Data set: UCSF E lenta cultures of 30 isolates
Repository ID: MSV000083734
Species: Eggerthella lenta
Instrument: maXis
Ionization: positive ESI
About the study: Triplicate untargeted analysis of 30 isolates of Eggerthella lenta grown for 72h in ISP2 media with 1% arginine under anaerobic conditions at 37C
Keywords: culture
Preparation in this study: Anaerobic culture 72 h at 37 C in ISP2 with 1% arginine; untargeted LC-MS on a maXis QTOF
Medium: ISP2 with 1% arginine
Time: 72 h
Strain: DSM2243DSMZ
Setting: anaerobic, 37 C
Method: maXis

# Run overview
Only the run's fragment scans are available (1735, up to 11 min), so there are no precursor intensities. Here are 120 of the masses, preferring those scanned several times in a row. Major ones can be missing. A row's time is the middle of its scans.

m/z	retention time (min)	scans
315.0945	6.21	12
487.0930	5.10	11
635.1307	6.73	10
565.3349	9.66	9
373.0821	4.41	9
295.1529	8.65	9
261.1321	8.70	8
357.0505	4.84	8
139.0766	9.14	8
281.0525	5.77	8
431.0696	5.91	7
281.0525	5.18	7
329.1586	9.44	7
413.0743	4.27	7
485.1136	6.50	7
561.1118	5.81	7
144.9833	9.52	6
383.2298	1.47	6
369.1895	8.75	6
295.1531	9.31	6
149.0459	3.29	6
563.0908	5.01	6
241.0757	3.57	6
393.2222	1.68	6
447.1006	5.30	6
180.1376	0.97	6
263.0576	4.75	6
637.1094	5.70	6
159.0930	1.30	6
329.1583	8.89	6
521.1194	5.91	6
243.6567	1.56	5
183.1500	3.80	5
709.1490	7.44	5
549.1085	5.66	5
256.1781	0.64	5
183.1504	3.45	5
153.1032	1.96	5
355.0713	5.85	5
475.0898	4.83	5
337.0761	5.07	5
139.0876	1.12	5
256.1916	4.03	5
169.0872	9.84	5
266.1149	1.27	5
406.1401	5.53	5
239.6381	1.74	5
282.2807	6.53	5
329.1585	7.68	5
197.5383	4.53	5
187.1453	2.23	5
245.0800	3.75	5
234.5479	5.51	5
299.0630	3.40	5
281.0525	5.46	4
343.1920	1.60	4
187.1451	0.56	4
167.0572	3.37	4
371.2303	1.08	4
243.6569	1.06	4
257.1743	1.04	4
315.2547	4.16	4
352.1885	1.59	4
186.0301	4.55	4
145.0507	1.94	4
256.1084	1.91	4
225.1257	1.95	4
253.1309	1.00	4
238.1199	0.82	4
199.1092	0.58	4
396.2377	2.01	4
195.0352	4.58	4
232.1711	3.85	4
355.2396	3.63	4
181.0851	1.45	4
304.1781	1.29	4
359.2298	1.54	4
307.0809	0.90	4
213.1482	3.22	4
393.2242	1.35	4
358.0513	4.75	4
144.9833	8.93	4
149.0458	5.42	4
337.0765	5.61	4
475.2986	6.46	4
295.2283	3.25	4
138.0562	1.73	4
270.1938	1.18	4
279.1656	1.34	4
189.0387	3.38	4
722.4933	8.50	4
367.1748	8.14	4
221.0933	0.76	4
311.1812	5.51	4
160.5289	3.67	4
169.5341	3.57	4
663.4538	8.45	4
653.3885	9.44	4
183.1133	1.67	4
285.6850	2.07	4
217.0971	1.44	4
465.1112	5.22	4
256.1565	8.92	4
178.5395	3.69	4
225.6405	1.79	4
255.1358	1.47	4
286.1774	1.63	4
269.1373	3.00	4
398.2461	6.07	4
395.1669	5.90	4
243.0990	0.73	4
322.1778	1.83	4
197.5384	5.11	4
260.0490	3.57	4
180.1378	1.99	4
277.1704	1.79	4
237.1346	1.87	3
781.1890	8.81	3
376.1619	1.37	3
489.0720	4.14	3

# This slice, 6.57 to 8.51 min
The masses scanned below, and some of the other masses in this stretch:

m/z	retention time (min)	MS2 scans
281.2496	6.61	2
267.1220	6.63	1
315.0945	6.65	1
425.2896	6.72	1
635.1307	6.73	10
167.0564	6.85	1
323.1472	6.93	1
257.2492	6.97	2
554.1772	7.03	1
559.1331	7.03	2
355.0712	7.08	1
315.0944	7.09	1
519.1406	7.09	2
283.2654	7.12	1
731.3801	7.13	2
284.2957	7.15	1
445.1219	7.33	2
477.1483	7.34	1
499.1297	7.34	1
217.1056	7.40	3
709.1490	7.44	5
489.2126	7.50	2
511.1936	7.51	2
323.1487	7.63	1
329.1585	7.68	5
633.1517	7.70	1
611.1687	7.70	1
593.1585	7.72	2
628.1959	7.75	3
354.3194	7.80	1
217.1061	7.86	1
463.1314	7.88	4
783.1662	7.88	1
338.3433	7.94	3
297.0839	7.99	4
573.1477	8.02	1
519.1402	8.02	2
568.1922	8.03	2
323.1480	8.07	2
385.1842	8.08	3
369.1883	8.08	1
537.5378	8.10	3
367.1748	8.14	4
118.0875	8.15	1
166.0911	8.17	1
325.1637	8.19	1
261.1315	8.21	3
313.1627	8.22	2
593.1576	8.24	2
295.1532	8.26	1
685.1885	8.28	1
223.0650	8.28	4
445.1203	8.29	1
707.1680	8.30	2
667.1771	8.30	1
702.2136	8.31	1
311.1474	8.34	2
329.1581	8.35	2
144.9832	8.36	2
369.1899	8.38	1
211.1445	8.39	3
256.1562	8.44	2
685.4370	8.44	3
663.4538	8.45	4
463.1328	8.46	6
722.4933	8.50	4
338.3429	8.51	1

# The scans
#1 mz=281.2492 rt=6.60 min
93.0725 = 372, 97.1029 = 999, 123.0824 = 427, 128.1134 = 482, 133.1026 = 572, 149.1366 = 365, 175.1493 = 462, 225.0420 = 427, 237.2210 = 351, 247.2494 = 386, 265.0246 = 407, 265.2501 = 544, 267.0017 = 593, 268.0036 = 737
Ion formula probably C18H33O2+. This spectrum alone may not be enough to confirm it. Some main peaks are unassigned, so the spectrum may be mixed.

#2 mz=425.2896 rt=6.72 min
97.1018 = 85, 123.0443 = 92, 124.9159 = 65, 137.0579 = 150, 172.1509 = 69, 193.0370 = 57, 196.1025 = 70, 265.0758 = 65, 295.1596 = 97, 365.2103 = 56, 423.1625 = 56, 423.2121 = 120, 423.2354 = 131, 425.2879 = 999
Low-mass fragments fit 97.1018 C7H13+.

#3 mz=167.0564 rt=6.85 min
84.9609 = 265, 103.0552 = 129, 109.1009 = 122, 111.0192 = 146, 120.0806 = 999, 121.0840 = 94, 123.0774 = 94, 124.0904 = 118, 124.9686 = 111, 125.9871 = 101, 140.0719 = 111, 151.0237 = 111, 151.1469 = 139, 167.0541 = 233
Ion formula probably C6H7N4O2+. This spectrum alone may not be enough to confirm it. Some main peaks are unassigned, so the spectrum may be mixed.

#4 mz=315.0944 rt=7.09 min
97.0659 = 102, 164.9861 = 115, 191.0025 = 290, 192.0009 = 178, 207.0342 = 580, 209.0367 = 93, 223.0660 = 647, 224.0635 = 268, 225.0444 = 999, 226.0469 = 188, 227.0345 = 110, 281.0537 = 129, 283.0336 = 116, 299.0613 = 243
Low-mass fragments fit 97.0659 C6H9O+.

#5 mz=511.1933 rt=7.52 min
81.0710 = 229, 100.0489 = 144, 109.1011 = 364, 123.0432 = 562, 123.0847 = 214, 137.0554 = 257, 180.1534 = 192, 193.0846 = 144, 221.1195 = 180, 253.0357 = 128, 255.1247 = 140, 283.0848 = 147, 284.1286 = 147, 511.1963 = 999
Low-mass fragments fit 109.1011 C8H13+, 81.0710 C6H9+.

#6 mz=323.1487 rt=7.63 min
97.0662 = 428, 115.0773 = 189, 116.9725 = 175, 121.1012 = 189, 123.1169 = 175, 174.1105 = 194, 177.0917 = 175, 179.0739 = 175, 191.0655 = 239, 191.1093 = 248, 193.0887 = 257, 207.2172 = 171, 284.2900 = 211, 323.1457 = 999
Precursor loses C6H10O4 to 177.0917. Low-mass fragments fit 123.1169 C9H15+, 121.1012 C9H13+.

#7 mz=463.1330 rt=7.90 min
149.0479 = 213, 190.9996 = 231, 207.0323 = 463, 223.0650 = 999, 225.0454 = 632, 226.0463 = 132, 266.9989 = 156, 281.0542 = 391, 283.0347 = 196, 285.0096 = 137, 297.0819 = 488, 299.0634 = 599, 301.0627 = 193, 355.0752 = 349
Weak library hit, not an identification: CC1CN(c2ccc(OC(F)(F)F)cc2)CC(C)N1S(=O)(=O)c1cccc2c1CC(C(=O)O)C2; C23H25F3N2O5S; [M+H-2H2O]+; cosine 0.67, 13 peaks.

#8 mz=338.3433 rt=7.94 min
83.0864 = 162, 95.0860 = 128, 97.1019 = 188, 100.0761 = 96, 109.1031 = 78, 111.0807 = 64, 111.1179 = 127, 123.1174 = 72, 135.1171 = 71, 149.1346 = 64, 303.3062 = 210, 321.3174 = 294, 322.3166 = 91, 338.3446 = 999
A weak lead: FA 22:1 amide, C22H43NO, [M+H]+. Confidence 0.50.
Fragment ions:
  338.3446 precursor
  321.3174 C22H41O+ loss of NH3
  303.3062 C22H39+ loss of H2O + NH3
  135.1171 C10H15+
  123.1174 C9H15+
  111.1179 C8H15+
  111.0807 C7H11O+
  100.0761 C5H10NO+
  97.1019 C7H13+
  95.0860 C7H11+
  83.0864 C6H11+

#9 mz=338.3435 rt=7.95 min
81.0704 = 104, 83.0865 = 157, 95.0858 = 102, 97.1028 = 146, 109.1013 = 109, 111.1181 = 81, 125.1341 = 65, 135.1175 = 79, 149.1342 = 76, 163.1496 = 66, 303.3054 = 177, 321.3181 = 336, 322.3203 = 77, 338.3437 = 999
A weak lead: FA 22:1 amide, C22H43NO, [M+H]+. Confidence 0.51.
Fragment ions:
  338.3437 precursor
  303.3054 C22H39+ loss of H2O + NH3
  135.1175 C10H15+
  109.1013 C8H13+
  95.0858 C7H11+
  83.0865 C6H11+
  81.0704 C6H9+

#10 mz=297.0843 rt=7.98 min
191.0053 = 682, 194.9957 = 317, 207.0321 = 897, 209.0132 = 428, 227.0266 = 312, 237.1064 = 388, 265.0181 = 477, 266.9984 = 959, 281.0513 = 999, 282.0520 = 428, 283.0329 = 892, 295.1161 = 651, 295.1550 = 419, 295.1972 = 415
Reads as siloxane background ion. Confidence 0.57.

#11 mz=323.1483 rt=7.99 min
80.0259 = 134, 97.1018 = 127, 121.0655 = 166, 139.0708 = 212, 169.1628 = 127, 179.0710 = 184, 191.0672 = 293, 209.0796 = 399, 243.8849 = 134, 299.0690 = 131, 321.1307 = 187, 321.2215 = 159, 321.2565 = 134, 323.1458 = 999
Ion formula probably C15H24NaO6+. This spectrum alone may not be enough to confirm it.

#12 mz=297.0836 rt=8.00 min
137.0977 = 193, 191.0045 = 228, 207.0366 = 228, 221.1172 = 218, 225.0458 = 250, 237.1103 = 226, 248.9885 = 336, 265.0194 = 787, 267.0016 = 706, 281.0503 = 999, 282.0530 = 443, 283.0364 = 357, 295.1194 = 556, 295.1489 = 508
Reads as siloxane background ion. Confidence 0.61.

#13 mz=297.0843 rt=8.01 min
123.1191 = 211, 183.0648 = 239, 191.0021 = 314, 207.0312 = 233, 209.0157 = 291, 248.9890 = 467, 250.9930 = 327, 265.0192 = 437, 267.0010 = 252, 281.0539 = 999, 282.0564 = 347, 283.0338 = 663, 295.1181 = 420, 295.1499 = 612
Reads as siloxane background ion. Confidence 0.57.

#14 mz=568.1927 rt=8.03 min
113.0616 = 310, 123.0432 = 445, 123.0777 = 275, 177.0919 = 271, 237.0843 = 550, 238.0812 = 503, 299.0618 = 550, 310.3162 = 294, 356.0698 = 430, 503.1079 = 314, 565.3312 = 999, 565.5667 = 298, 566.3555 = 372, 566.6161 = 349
Reads as siloxane background ion. This scan alone may not settle the call. Confidence 0.93.

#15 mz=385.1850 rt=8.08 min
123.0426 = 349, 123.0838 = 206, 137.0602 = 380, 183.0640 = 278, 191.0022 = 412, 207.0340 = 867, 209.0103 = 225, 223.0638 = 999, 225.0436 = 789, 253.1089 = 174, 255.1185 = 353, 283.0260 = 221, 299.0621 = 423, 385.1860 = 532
No confident match or formula.

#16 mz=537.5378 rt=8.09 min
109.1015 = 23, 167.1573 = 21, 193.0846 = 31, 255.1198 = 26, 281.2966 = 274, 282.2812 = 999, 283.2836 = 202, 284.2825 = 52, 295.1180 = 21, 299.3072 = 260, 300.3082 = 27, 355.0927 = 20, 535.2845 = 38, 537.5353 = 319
Tentatively N-[2-(hexadecanoylamino)ethyl]hexadecanamide, CCCCCCCCCCCCCCCC(=O)NCCNC(=O)CCCCCCCCCCCCCCC or a related isomer (C34H68N2O2, [M+H]+). Confidence 0.65.
Fragment ions:
  537.5353 precursor
  299.3072 C18H39N2O+
  282.2812 C18H36NO+
  281.2966 C18H37N2+

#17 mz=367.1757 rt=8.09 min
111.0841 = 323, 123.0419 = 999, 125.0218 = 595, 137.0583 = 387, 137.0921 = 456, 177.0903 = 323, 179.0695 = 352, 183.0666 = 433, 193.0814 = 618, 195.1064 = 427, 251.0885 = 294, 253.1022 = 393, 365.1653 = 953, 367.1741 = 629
Ion formula probably C19H27O7+. This ion alone may not settle the call. Some main peaks are unassigned, so the spectrum may be mixed.

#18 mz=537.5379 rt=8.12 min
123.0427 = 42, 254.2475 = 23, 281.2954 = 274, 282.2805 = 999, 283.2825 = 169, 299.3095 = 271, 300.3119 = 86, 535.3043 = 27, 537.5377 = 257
Ion C34H69N2O2+, likely [M+H]+ of C34H68N2O2; structure open. This scan alone may not settle the call. Confidence 0.83.
Fragment ions:
  537.5377 precursor
  282.2805 C18H36NO+
  281.2954 C18H37N2+
Possible structures for C34H68N2O2 [M+H]+ (probability):
  16% N-[2-(hexadecanoylamino)ethyl]hexadecanamide, CCCCCCCCCCCCCCCC(=O)NCCNC(=O)CCCCCCCCCCCCCCC
  5% 2-hexyl-N-[2-(2-hexyldecanoylamino)ethyl]decanamide, CCCCCCCCC(CCCCCC)C(=O)NCCNC(=O)C(CCCCCC)CCCCCCCC
  79% other

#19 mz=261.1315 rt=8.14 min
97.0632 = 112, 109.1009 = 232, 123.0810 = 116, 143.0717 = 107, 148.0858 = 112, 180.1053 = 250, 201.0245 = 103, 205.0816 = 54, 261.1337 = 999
Low-mass fragments fit 123.0810 C8H11O+, 109.1009 C8H13+.

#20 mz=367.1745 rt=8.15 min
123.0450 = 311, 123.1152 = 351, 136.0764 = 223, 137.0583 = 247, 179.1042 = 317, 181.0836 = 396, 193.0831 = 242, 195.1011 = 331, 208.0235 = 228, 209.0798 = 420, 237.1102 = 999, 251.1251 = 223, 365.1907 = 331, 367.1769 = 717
Low-mass fragments fit 136.0764 C8H10NO+, 123.0450 C7H7O2+.

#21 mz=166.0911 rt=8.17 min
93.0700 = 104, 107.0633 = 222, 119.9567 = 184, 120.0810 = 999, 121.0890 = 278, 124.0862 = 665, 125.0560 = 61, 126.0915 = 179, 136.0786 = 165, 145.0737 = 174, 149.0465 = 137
Unknown.

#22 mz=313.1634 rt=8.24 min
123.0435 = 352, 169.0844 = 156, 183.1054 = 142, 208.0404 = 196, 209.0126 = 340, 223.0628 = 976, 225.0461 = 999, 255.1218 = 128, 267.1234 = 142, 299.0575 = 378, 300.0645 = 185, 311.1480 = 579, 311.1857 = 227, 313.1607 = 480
Unknown.

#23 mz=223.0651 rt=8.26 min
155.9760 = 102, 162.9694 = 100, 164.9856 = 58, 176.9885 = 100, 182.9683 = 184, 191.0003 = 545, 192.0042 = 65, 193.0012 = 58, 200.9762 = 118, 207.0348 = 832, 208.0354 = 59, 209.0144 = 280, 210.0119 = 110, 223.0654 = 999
Ion formula probably C9H19S3+. This scan alone may not settle the call.

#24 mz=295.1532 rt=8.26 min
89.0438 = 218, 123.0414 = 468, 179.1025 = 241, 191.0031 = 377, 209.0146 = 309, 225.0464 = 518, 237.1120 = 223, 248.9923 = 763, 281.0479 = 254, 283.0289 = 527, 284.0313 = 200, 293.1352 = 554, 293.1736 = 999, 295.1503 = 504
No confident match or formula.

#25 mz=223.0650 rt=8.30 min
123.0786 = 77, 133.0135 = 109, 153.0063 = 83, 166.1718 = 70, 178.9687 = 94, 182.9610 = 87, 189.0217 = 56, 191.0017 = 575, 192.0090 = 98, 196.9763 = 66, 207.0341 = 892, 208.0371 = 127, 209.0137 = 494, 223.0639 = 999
Ion formula probably C9H19S3+. This scan alone may not settle the call.

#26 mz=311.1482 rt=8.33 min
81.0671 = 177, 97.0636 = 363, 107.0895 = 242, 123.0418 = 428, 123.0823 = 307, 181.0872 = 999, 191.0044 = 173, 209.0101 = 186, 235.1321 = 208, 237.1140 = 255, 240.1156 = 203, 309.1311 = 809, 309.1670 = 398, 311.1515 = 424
Ion formula probably C14H24NaO6+. This scan alone may not settle the call.

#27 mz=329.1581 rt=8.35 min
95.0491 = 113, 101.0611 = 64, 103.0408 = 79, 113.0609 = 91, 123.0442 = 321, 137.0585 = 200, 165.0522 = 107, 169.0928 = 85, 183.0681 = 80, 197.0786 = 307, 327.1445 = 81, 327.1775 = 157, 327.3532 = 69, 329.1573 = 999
Ion formula probably C14H26NaO7+. This ion alone may not settle the call.

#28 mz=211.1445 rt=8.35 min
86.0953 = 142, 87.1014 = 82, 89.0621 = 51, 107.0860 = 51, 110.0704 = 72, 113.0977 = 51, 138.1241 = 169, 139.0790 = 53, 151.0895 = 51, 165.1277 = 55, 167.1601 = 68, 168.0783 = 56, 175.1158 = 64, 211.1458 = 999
Ion formula probably C11H19N2O2+.

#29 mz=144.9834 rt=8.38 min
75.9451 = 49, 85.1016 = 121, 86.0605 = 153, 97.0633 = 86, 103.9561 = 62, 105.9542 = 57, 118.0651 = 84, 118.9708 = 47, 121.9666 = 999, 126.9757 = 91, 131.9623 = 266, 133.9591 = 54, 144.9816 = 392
Reads as inorganic or metal-containing ion. Confidence 0.80.

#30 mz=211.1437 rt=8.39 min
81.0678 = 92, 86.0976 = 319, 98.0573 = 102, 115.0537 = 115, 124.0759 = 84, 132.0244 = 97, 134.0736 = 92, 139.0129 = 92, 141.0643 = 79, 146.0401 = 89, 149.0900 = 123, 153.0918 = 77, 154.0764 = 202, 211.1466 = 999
Low-mass fragments fit 86.0976 C5H12N+.

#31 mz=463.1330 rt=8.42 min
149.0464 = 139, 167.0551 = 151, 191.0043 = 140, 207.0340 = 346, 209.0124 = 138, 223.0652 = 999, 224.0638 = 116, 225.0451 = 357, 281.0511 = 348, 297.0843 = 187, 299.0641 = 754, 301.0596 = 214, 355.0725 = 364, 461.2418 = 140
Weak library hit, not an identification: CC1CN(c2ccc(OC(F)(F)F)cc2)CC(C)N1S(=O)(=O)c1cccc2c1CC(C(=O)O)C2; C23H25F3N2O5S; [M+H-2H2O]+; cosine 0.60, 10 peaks.

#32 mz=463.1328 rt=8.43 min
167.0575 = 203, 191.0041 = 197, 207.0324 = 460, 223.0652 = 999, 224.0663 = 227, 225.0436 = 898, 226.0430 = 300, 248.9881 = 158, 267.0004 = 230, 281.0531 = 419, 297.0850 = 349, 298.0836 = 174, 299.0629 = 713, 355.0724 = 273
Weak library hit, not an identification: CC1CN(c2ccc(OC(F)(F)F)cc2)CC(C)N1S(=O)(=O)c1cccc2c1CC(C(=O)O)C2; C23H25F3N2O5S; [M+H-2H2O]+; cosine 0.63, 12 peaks.

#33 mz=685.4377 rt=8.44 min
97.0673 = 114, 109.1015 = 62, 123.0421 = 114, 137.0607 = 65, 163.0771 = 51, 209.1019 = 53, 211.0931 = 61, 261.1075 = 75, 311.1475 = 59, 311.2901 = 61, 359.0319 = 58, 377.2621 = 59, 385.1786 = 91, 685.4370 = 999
Composition C42H63NaO4P+; not identified further. This ion alone may not settle the call.

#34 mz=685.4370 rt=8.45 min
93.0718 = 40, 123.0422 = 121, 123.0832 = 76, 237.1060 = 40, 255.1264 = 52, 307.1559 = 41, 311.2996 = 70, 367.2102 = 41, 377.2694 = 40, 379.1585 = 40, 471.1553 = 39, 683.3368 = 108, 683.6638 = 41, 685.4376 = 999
Composition C42H63NaO4P+; not identified further. This ion alone may not settle the call.

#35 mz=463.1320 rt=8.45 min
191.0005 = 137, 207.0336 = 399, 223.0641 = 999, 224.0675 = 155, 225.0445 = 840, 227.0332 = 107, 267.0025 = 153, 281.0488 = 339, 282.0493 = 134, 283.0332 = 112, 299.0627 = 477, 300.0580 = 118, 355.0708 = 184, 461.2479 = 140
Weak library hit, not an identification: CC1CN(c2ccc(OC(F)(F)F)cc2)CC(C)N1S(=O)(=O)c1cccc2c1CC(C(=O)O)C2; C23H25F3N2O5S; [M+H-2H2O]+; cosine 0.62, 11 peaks.

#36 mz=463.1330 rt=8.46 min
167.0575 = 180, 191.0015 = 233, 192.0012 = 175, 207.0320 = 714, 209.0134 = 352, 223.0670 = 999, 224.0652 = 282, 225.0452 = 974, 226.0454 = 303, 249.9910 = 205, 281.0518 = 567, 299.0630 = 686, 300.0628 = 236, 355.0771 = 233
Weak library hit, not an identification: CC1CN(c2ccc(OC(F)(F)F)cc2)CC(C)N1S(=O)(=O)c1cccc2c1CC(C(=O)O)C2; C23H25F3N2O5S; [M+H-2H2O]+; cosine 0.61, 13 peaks.

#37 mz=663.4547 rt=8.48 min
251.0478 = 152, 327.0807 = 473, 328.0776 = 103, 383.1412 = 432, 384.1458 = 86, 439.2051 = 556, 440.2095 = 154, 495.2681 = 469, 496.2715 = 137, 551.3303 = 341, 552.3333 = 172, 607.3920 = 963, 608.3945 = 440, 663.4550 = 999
Formula C42H63O4P, ion [M+H]+. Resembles Tris(2,4-di-tert-butylphenyl)phosphate (CC(C)(C)c1ccc(OP(=O)(Oc2ccc(C(C)(C)C)cc2C(C)(C)C)Oc2ccc(C(C)(C)C)cc2C(C)(C)C)c(C(C)(C)C)c1) but not peak for peak; possibly an isomer.
Fragment ions:
  663.4550 precursor
  607.3920 C38H56O4P+ loss of C4H8
  551.3303 C34H48O4P+
  495.2681 C30H40O4P+
  439.2051 C26H32O4P+
  383.1412 C22H24O4P+

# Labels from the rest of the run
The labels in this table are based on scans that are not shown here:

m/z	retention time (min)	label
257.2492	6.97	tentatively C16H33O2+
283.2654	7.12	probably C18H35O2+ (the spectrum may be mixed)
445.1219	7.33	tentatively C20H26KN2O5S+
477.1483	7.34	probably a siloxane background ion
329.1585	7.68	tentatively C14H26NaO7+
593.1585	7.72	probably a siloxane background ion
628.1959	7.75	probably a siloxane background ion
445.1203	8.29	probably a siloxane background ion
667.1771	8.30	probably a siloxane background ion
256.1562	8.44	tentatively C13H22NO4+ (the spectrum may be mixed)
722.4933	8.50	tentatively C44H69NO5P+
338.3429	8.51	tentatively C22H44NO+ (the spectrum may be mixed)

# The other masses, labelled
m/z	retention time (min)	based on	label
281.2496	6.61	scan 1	tentatively C18H33O2+ (the spectrum may be mixed)
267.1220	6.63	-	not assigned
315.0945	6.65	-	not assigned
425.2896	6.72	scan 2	not assigned
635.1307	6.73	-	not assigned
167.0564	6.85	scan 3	tentatively C6H7N4O2+ (the spectrum may be mixed)
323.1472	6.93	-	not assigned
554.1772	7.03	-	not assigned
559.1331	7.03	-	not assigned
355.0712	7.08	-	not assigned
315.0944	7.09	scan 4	not assigned
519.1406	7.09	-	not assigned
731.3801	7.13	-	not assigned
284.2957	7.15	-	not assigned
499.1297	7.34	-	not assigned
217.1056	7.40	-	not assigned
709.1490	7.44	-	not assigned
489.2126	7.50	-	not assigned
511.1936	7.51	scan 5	not assigned
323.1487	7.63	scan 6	not assigned
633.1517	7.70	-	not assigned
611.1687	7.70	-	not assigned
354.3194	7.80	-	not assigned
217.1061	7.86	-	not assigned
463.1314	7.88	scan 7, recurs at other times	not assigned (perhaps background, or a peak's tail)
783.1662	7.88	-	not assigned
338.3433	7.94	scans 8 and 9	tentatively FA 22:1 amide, C22H43NO [M+H]+, usually a lab contaminant
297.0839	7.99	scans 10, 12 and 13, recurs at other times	probably a siloxane background ion (perhaps background, or a peak's tail)
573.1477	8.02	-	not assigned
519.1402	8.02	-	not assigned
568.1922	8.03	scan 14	probably a siloxane background ion
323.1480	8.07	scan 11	tentatively C15H24NaO6+
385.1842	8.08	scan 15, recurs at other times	not assigned (perhaps background, or a peak's tail)
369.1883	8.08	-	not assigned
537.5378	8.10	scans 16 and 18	tentatively N-[2-(hexadecanoylamino)ethyl]hexadecanamide or an isomer, C34H68N2O2 [M+H]+, usually a lab contaminant
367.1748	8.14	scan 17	tentatively C19H27O7+ (the spectrum may be mixed)
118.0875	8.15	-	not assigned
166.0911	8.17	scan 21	not assigned
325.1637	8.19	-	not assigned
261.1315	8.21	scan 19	not assigned
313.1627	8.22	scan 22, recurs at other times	not assigned (perhaps background, or a peak's tail)
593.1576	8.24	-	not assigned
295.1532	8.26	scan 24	not assigned
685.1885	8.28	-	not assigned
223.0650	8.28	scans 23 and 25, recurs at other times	tentatively C9H19S3+ (perhaps background, or a peak's tail)
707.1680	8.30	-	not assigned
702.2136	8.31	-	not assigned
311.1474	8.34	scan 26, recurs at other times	tentatively C14H24NaO6+ (perhaps background, or a peak's tail)
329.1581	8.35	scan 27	tentatively C14H26NaO7+
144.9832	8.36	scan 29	probably an inorganic or metal-containing ion
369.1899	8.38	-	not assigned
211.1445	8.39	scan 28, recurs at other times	tentatively C11H19N2O2+ (perhaps background, or a peak's tail)
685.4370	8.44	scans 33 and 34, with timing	probably [M+Na]+ of the molecule that gives 663.4538 (tentatively Tris(2,4-di-tert-butylphenyl)phosphate or an isomer), usually a lab contaminant
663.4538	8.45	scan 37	tentatively Tris(2,4-di-tert-butylphenyl)phosphate or an isomer, C42H63O4P [M+H]+, usually a lab contaminant
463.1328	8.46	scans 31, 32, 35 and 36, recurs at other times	not assigned (perhaps background, or a peak's tail)

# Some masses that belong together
- At 8.45 min, 2 masses probably come from one molecule, tentatively Tris(2,4-di-tert-butylphenyl)phosphate or an isomer (C42H63O4P), usually a lab contaminant: 663.4538 [M+H]+ and 685.4370 [M+Na]+.